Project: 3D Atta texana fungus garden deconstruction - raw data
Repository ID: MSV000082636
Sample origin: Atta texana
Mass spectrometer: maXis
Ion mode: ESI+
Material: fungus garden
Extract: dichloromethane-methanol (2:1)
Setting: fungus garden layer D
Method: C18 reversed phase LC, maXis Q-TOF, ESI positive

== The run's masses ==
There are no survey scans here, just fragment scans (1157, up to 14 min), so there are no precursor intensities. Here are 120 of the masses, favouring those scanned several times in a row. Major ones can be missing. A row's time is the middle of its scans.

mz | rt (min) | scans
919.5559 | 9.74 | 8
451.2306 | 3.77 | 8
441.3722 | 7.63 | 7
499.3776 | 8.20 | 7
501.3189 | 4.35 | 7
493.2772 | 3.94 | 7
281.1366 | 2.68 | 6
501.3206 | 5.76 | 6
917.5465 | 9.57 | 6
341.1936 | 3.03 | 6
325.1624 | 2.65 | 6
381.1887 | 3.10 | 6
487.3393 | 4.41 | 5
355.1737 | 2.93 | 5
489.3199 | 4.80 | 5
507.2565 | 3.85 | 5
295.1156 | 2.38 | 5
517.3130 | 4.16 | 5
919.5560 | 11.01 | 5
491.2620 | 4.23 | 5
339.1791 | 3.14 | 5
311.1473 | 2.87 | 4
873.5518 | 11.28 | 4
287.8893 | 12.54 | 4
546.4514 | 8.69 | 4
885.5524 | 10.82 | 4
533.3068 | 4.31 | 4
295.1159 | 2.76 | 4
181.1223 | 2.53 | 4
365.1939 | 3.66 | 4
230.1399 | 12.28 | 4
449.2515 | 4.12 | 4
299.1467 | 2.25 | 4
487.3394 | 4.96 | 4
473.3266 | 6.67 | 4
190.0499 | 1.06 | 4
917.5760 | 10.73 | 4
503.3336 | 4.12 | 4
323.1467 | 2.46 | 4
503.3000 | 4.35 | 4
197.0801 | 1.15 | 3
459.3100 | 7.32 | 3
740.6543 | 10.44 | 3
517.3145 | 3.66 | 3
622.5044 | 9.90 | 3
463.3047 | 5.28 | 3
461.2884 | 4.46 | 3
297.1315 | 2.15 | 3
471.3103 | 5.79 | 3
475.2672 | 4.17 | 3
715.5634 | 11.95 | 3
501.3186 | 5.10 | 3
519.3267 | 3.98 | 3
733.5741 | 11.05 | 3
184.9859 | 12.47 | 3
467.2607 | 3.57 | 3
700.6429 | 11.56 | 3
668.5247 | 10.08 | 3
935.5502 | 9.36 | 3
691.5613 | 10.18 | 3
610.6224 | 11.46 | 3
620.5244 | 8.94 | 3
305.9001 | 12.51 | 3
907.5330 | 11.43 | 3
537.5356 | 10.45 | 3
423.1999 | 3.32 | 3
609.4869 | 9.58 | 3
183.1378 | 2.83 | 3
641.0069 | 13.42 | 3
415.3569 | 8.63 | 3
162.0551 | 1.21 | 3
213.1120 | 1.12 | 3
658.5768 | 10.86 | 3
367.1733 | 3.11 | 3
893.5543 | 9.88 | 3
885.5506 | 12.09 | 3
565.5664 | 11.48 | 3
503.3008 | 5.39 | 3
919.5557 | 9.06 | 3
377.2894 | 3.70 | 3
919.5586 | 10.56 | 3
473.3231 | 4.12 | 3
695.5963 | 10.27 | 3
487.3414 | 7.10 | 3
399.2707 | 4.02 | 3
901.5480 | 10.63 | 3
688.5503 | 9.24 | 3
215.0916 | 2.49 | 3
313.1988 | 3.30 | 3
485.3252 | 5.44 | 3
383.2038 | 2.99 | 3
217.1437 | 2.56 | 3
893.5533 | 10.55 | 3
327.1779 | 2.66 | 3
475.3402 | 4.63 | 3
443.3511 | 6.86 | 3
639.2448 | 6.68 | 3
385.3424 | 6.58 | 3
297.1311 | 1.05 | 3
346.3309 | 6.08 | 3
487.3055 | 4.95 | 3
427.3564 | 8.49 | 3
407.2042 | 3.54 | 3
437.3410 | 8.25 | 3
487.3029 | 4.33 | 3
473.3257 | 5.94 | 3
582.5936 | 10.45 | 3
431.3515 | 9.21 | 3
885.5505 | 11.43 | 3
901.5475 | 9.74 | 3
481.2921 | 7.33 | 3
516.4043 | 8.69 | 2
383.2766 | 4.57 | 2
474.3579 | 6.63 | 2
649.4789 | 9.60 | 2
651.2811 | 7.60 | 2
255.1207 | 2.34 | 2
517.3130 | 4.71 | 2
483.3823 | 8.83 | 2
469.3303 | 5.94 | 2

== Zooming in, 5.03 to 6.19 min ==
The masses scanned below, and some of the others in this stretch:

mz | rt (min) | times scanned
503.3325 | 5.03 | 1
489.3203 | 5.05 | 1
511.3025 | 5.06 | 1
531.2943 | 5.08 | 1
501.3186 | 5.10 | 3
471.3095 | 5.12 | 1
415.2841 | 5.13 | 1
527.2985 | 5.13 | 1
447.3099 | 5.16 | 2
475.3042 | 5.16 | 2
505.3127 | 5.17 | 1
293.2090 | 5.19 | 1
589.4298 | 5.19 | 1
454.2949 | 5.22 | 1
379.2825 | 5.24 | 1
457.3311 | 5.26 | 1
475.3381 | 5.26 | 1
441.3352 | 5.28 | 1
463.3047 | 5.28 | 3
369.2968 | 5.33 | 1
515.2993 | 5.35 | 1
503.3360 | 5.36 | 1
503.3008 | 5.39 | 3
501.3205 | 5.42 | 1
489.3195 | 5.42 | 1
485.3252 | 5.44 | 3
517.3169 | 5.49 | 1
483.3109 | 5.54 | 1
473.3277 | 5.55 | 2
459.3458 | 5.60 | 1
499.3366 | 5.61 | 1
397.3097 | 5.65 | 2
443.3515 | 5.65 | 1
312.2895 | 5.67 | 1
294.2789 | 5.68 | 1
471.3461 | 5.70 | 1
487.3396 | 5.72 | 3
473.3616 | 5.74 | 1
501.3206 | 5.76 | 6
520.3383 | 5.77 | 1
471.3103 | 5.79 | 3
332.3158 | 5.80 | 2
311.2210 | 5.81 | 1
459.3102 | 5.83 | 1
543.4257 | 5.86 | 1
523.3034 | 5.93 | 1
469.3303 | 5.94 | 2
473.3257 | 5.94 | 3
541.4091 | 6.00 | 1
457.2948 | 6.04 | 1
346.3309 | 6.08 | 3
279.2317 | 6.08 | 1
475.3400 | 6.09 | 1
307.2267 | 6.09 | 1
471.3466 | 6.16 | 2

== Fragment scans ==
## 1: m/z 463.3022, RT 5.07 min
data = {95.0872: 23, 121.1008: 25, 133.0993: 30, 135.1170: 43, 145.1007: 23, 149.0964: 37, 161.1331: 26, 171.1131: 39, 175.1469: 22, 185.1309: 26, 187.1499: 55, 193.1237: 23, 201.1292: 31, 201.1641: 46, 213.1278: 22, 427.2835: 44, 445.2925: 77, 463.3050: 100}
Tentative composition C25H44NaO6+.
Peak assignments:
  149.0964 = C10H13O+
  161.1331 = C12H17+
  201.1641 = C15H21+
  213.1278 = C15H17O+
  445.2925 = C25H42NaO5+ (loss of H2O)
  463.3050 = C25H44NaO6+ (precursor)

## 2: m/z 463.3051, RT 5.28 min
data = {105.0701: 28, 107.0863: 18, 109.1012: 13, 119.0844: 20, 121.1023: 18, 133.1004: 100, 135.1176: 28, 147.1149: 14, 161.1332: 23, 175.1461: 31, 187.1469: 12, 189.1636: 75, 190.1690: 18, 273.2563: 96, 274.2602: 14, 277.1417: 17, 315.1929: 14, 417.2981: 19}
Tentative composition C27H43O6+.
Peak assignments:
  105.0701 = C8H9+
  107.0863 = C8H11+
  109.1012 = C8H13+
  161.1332 = C12H17+
  189.1636 = C14H21+
  273.2563 = C20H33+
  277.1417 = C16H21O4+
  417.2981 = C26H41O4+ (loss of CH2O2)

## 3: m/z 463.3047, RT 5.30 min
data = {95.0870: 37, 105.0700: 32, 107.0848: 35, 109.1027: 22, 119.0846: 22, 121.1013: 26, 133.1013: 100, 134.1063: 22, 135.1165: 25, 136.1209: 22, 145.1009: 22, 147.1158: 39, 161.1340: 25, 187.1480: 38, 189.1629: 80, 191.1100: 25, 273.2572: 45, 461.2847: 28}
Ion formula C27H43O6+; adduct and structure open.
Peak assignments:
  105.0700 = C8H9+
  107.0848 = C8H11+
  119.0846 = C9H11+
  187.1480 = C14H19+
  189.1629 = C14H21+
  273.2572 = C20H33+

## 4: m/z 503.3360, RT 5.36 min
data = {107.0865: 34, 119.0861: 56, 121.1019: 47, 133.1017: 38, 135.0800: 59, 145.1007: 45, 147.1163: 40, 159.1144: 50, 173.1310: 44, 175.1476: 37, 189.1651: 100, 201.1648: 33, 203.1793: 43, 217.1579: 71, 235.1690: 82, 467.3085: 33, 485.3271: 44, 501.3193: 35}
Ion C30H47O6+, likely [M+H]+ of C30H46O6; structure open.
Peak assignments:
  119.0861 = C9H11+
  135.0800 = C9H11O+
  175.1476 = C13H19+
  203.1793 = C15H23+
  217.1579 = C15H21O+
  235.1690 = C15H23O2+
  485.3271 = C30H45O5+ (loss of H2O)

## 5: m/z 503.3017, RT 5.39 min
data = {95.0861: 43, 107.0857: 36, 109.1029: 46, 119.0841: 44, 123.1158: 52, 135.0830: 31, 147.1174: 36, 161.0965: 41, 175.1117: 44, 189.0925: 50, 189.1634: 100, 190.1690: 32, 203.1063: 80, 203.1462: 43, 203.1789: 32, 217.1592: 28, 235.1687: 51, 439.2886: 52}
Tentative composition C29H43O7+.
Peak assignments:
  95.0861 = C7H11+
  107.0857 = C8H11+
  123.1158 = C9H15+
  161.0965 = C11H13O+
  175.1117 = C12H15O+
  189.1634 = C14H21+
  203.1063 = C13H15O2+
  203.1789 = C15H23+
  217.1592 = C15H21O+
  235.1687 = C15H23O2+

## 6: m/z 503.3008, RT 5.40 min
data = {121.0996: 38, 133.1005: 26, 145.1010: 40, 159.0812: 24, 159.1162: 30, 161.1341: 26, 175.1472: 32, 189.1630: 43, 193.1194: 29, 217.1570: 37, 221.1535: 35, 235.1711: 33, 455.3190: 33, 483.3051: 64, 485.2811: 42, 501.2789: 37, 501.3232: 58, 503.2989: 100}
Ion formula C29H43O7+; adduct and structure open. This scan alone may not settle the call.

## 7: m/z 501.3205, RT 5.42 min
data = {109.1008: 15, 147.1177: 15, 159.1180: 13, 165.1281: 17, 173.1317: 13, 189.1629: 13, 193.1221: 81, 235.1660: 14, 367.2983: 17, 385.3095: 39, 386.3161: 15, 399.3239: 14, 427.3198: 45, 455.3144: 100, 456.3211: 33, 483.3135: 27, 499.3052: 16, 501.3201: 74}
Ion C30H45O6+, likely [M+H]+ of C30H44O6; structure open.
Peak assignments:
  109.1008 = C8H13+
  165.1281 = C11H17O+
  173.1317 = C13H17+
  189.1629 = C14H21+
  193.1221 = C12H17O2+
  367.2983 = C26H39O+
  385.3095 = C26H41O2+
  386.3161 = C26H42O2+•
  399.3239 = C27H43O2+
  427.3198 = C28H43O3+ (loss of C2H2O3)
  455.3144 = C29H43O4+ (loss of CH2O2)
  456.3211 = C29H44O4+•
  501.3201 = C30H45O6+ (precursor)

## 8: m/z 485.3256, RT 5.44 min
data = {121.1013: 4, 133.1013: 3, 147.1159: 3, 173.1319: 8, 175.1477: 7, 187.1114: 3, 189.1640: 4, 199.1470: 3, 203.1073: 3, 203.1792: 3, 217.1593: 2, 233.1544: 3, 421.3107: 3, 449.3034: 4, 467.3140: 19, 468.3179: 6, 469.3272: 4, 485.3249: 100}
Elutes with scan 4, and together they fit one molecule, C30H46O6, as [M+H]+ there and [M+H-H2O]+ here. So this ion is probably C30H45O5+.
Peak assignments:
  173.1319 = C13H17+
  175.1477 = C13H19+
  187.1114 = C13H15O+
  189.1640 = C14H21+
  199.1470 = C15H19+
  203.1073 = C13H15O2+
  203.1792 = C15H23+
  217.1593 = C15H21O+
  233.1544 = C15H21O2+
  421.3107 = C29H41O2+ (loss of CH2O2 + H2O)
  449.3034 = C30H41O3+ (loss of 2 H2O)
  467.3140 = C30H43O4+ (loss of H2O)
  485.3249 = C30H45O5+ (precursor)

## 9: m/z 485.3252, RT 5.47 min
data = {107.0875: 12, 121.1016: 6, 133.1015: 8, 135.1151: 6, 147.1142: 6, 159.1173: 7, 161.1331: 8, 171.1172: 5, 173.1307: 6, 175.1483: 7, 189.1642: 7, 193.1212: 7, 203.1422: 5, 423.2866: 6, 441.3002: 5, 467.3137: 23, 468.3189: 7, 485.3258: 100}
Comes out with scan 4, and together they fit one molecule, C30H46O6, as [M+H]+ there and [M+H-H2O]+ here. So this ion is probably C30H45O5+.

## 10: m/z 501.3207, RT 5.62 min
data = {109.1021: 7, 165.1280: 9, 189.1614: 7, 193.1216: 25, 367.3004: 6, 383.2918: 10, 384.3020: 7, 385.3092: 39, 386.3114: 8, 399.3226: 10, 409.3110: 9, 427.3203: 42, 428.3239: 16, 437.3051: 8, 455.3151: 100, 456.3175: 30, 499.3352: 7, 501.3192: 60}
Ion C30H45O6+, likely [M+H]+ of C30H44O6; structure open.
Peak assignments:
  165.1280 = C11H17O+
  193.1216 = C12H17O2+
  367.3004 = C26H39O+
  385.3092 = C26H41O2+
  409.3110 = C28H41O2+ (loss of C2H4O4)
  427.3203 = C28H43O3+ (loss of C2H2O3)
  437.3051 = C29H41O3+ (loss of CH2O2 + H2O)
  455.3151 = C29H43O4+ (loss of CH2O2)
  501.3192 = C30H45O6+ (precursor)

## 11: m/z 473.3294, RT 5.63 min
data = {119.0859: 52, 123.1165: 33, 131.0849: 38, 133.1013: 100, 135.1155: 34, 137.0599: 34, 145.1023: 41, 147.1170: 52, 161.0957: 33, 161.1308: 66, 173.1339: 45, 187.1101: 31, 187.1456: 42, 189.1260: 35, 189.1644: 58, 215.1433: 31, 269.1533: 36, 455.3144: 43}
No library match. No confident formula. Fragments with one fitting formula: 131.0849 C10H11+, 123.1165 C9H15+, 119.0859 C9H11+.

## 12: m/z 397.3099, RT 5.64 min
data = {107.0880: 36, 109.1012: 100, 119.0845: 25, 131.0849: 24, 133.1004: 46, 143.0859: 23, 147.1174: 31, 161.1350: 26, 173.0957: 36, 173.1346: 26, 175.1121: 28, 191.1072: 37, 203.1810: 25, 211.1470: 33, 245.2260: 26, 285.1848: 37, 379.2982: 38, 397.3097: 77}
Ion formula C27H41O2+; adduct and structure open. Class: Steroids and steroid derivatives.
Peak assignments:
  109.1012 = C8H13+
  119.0845 = C9H11+
  131.0849 = C10H11+
  143.0859 = C11H11+
  173.0957 = C12H13O+
  175.1121 = C12H15O+
  191.1072 = C12H15O2+
  211.1470 = C16H19+
  245.2260 = C18H29+
  285.1848 = C19H25O2+
  379.2982 = C27H39O+ (loss of H2O)
  397.3097 = C27H41O2+ (precursor)

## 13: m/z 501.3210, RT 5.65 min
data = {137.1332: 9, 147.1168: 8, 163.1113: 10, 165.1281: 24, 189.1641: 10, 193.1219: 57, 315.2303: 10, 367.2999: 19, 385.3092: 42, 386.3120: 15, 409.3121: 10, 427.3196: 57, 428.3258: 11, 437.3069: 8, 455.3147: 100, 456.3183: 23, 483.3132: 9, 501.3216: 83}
Ion C30H45O6+, likely [M+H]+ of C30H44O6; structure open.
Peak assignments:
  137.1332 = C10H17+
  163.1113 = C11H15O+
  165.1281 = C11H17O+
  189.1641 = C14H21+
  193.1219 = C12H17O2+
  315.2303 = C21H31O2+
  367.2999 = C26H39O+
  385.3092 = C26H41O2+
  427.3196 = C28H43O3+ (loss of C2H2O3)
  437.3069 = C29H41O3+ (loss of CH2O2 + H2O)
  455.3147 = C29H43O4+ (loss of CH2O2)
  501.3216 = C30H45O6+ (precursor)

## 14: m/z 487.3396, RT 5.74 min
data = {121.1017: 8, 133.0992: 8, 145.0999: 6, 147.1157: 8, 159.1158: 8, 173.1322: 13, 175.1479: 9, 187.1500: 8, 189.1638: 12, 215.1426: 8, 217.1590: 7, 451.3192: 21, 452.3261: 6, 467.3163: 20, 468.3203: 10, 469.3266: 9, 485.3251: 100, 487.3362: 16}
Ion C30H47O5+, likely [M+H]+ of C30H46O5; structure open.

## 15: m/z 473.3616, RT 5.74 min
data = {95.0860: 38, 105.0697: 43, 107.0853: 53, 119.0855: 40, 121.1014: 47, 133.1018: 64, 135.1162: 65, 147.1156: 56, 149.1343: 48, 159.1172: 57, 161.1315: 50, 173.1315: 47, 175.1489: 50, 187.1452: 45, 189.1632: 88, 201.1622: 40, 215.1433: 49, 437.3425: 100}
Ion formula C30H49O4+; adduct and structure open.
Peak assignments:
  95.0860 = C7H11+
  105.0697 = C8H9+
  107.0853 = C8H11+
  119.0855 = C9H11+
  159.1172 = C12H15+
  161.1315 = C12H17+
  173.1315 = C13H17+
  175.1489 = C13H19+
  189.1632 = C14H21+
  215.1433 = C15H19O+
  437.3425 = C30H45O2+ (loss of 2 H2O)

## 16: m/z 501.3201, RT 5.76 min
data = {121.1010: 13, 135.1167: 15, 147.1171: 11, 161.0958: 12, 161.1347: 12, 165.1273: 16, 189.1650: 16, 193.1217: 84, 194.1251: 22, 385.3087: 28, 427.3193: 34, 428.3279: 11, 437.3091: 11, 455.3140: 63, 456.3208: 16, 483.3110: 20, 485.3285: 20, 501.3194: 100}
Ion formula C30H45O6+; adduct and structure open.
Peak assignments:
  161.0958 = C11H13O+
  165.1273 = C11H17O+
  193.1217 = C12H17O2+
  385.3087 = C26H41O2+
  427.3193 = C28H43O3+ (loss of C2H2O3)
  428.3279 = C28H44O3+•
  455.3140 = C29H43O4+ (loss of CH2O2)
  456.3208 = C29H44O4+•
  483.3110 = C30H43O5+ (loss of H2O)
  501.3194 = C30H45O6+ (precursor)

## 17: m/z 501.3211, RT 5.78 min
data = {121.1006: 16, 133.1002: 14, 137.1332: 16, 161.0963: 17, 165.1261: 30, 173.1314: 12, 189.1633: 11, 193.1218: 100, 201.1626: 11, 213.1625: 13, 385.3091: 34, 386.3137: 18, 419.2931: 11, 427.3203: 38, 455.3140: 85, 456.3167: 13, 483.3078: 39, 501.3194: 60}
Ion C30H45O6+, likely [M+H]+ of C30H44O6; structure open.
Peak assignments:
  137.1332 = C10H17+
  161.0963 = C11H13O+
  173.1314 = C13H17+
  189.1633 = C14H21+
  193.1218 = C12H17O2+
  201.1626 = C15H21+
  213.1625 = C16H21+
  385.3091 = C26H41O2+
  419.2931 = C29H39O2+
  427.3203 = C28H43O3+ (loss of C2H2O3)
  455.3140 = C29H43O4+ (loss of CH2O2)
  483.3078 = C30H43O5+ (loss of H2O)
  501.3194 = C30H45O6+ (precursor)

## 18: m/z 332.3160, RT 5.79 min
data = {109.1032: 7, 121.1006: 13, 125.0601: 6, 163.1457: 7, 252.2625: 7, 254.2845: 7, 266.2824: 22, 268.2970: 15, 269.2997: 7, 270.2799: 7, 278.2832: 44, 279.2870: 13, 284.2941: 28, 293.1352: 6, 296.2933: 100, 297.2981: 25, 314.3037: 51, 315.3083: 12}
Ion C19H42NO3+, likely [M+H]+ of C19H41NO3; structure open.
Peak assignments:
  254.2845 = C17H36N+ (loss of C2H6O3)
  270.2799 = C17H36NO+ (loss of C2H6O2)
  278.2832 = C19H36N+ (loss of 3 H2O)
  284.2941 = C18H38NO+ (loss of CH4O2)
  296.2933 = C19H38NO+ (loss of 2 H2O)
  314.3037 = C19H40NO2+ (loss of H2O)

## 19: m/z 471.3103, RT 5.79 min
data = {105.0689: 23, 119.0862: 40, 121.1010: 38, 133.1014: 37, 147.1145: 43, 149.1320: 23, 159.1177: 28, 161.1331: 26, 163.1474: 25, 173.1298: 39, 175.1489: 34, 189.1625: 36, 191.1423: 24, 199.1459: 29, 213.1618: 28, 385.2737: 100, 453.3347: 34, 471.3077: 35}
Ion formula C29H43O5+; adduct and structure open.

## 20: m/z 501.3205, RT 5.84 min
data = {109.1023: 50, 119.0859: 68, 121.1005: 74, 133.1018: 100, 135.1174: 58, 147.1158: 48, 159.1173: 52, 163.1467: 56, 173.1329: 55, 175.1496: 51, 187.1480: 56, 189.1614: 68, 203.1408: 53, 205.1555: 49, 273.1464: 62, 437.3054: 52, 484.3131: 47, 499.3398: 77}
Ion formula C30H45O6+; adduct and structure open.

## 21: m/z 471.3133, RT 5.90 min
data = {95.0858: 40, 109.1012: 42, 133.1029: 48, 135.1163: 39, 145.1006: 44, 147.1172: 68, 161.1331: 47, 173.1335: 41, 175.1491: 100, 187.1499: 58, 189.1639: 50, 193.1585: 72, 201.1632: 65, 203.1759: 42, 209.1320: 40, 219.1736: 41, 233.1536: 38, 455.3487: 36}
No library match. No confident formula. Fragments with one fitting formula: 161.1331 C12H17+, 109.1012 C8H13+, 95.0858 C7H11+.

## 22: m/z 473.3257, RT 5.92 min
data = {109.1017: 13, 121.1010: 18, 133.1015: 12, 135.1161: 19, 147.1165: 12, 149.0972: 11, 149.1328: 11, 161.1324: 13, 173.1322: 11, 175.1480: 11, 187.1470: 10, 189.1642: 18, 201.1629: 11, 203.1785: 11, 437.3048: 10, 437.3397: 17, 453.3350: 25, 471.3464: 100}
Ion C29H45O5+, likely [M+H]+ of C29H44O5; structure open.
Peak assignments:
  109.1017 = C8H13+
  149.1328 = C11H17+
  161.1324 = C12H17+
  173.1322 = C13H17+
  175.1480 = C13H19+
  187.1470 = C14H19+
  189.1642 = C14H21+
  201.1629 = C15H21+
  203.1785 = C15H23+
  437.3048 = C29H41O3+ (loss of 2 H2O)

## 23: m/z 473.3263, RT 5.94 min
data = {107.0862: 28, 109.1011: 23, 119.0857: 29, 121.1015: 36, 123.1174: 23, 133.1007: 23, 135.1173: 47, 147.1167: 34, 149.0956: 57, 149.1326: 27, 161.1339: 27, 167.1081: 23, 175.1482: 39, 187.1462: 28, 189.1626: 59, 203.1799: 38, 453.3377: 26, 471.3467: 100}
Ion C29H45O5+, likely [M+H]+ of C29H44O5; structure open.
Peak assignments:
  107.0862 = C8H11+
  109.1011 = C8H13+
  119.0857 = C9H11+
  123.1174 = C9H15+
  149.0956 = C10H13O+
  149.1326 = C11H17+
  175.1482 = C13H19+
  189.1626 = C14H21+
  203.1799 = C15H23+

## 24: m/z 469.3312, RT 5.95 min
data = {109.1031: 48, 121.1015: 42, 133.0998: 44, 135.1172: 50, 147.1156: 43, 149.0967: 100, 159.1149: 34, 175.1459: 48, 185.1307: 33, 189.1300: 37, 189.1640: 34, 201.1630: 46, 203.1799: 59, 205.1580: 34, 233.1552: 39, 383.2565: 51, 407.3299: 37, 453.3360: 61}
Ion formula C30H45O4+; adduct and structure open.

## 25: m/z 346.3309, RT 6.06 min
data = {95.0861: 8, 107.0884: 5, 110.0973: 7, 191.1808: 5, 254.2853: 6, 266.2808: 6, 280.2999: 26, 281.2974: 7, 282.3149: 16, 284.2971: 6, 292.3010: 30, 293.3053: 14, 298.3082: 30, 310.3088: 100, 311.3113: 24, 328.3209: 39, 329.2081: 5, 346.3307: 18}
Ion C20H44NO3+, likely [M+H]+ of C20H43NO3; structure open.
Peak assignments:
  95.0861 = C7H11+
  110.0973 = C7H12N+
  254.2853 = C17H36N+ (loss of C3H8O3)
  280.2999 = C19H38N+
  282.3149 = C19H40N+ (loss of CH2O2 + H2O)
  292.3010 = C20H38N+ (loss of 3 H2O)
  310.3088 = C20H40NO+ (loss of 2 H2O)
  328.3209 = C20H42NO2+ (loss of H2O)
  346.3307 = C20H44NO3+ (precursor)

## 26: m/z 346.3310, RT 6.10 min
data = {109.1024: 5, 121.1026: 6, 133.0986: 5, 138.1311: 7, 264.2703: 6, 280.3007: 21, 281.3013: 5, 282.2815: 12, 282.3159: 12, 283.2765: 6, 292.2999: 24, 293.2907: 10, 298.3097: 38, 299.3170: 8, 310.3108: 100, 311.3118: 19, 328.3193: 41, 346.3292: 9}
Ion C20H44NO3+, likely [M+H]+ of C20H43NO3; structure open.
Peak assignments:
  280.3007 = C19H38N+
  282.3159 = C19H40N+ (loss of CH2O2 + H2O)
  292.2999 = C20H38N+ (loss of 3 H2O)
  298.3097 = C19H40NO+ (loss of CH4O2)
  310.3108 = C20H40NO+ (loss of 2 H2O)
  328.3193 = C20H42NO2+ (loss of H2O)
  346.3292 = C20H44NO3+ (precursor)

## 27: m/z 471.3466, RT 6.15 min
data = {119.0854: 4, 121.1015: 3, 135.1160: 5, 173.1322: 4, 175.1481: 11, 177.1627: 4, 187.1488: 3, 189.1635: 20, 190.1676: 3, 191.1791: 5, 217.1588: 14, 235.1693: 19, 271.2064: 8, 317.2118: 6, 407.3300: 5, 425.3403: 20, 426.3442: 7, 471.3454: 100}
Formula C30H46O4, ion [M+H]+. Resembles enoxolone (CC1(C(=O)O)CCC2(C)CCC3(C)C(=CC(=O)C4C5(C)CCC(O)C(C)(C)C5CCC43C)C2C1) but not peak for peak; possibly an isomer. The isomer CC1(C(=O)O)CCC2(C)CCC3(C)C(=C2C1)CC(=O)C1C2(C)CCC(O)C(C)(C)C2CCC13C fits about as well. Compound class: Lipids and lipid-like molecules / Prenol lipids.
Peak assignments:
  119.0854 = C9H11+
  173.1322 = C13H17+
  175.1481 = C13H19+
  177.1627 = C13H21+
  187.1488 = C14H19+
  189.1635 = C14H21+
  191.1791 = C14H23+
  217.1588 = C15H21O+
  235.1693 = C15H23O2+
  271.2064 = C19H27O+
  317.2118 = C20H29O3+
  407.3300 = C29H43O+ (loss of CH2O2 + H2O)
  425.3403 = C29H45O2+ (loss of CH2O2)
  471.3454 = C30H47O4+ (precursor)

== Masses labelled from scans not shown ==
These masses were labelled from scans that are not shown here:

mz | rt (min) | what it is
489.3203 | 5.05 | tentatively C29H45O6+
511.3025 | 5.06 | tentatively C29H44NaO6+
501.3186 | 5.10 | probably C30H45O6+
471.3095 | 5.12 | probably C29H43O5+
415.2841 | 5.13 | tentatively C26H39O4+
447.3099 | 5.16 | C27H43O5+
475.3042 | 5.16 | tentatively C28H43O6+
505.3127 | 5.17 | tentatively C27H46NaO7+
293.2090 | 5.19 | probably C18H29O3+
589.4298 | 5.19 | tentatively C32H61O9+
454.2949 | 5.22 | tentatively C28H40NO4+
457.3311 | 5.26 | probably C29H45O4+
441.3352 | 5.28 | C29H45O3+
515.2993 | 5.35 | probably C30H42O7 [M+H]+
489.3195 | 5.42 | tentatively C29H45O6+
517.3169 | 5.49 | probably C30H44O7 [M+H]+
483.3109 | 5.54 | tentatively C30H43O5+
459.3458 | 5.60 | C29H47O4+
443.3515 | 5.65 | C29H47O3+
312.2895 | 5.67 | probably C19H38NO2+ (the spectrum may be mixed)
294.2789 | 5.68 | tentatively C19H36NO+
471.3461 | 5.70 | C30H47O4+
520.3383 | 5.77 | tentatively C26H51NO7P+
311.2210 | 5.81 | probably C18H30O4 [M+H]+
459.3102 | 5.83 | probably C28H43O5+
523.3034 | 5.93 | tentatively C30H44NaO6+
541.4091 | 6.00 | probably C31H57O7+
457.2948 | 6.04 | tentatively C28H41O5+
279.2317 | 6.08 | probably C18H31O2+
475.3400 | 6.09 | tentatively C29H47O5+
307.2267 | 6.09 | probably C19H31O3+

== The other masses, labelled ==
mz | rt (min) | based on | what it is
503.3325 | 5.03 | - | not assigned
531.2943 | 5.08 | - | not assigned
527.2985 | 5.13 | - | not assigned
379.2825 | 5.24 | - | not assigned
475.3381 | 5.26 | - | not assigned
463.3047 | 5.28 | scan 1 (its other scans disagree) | tentatively C25H44NaO6+
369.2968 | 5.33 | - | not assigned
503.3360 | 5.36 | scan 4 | probably C30H46O6 [M+H]+
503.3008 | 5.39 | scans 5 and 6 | tentatively C29H43O7+
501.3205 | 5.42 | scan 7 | probably C30H44O6 [M+H]+
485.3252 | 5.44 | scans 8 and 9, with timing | probably [M+H-H2O]+ of the molecule that gives 503.3360 (C30H46O6)
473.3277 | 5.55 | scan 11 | not assigned
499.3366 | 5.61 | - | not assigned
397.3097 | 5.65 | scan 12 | C27H41O2+
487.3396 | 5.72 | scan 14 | probably C30H46O5 [M+H]+
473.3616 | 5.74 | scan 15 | C30H49O4+
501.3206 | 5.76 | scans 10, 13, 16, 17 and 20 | probably C30H44O6 [M+H]+
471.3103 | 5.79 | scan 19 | probably C29H43O5+
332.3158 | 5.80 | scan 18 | probably C19H41NO3 [M+H]+
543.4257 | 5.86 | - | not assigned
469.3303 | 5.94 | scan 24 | probably C30H45O4+
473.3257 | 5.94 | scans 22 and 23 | probably C29H44O5 [M+H]+
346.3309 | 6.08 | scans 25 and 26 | probably C20H43NO3 [M+H]+
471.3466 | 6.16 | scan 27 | tentatively enoxolone or an isomer, C30H46O4 [M+H]+

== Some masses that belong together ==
- At 5.36 min, 2 masses probably come from one molecule, C30H46O6: 503.3360 [M+H]+ and 485.3252 [M+H-H2O]+.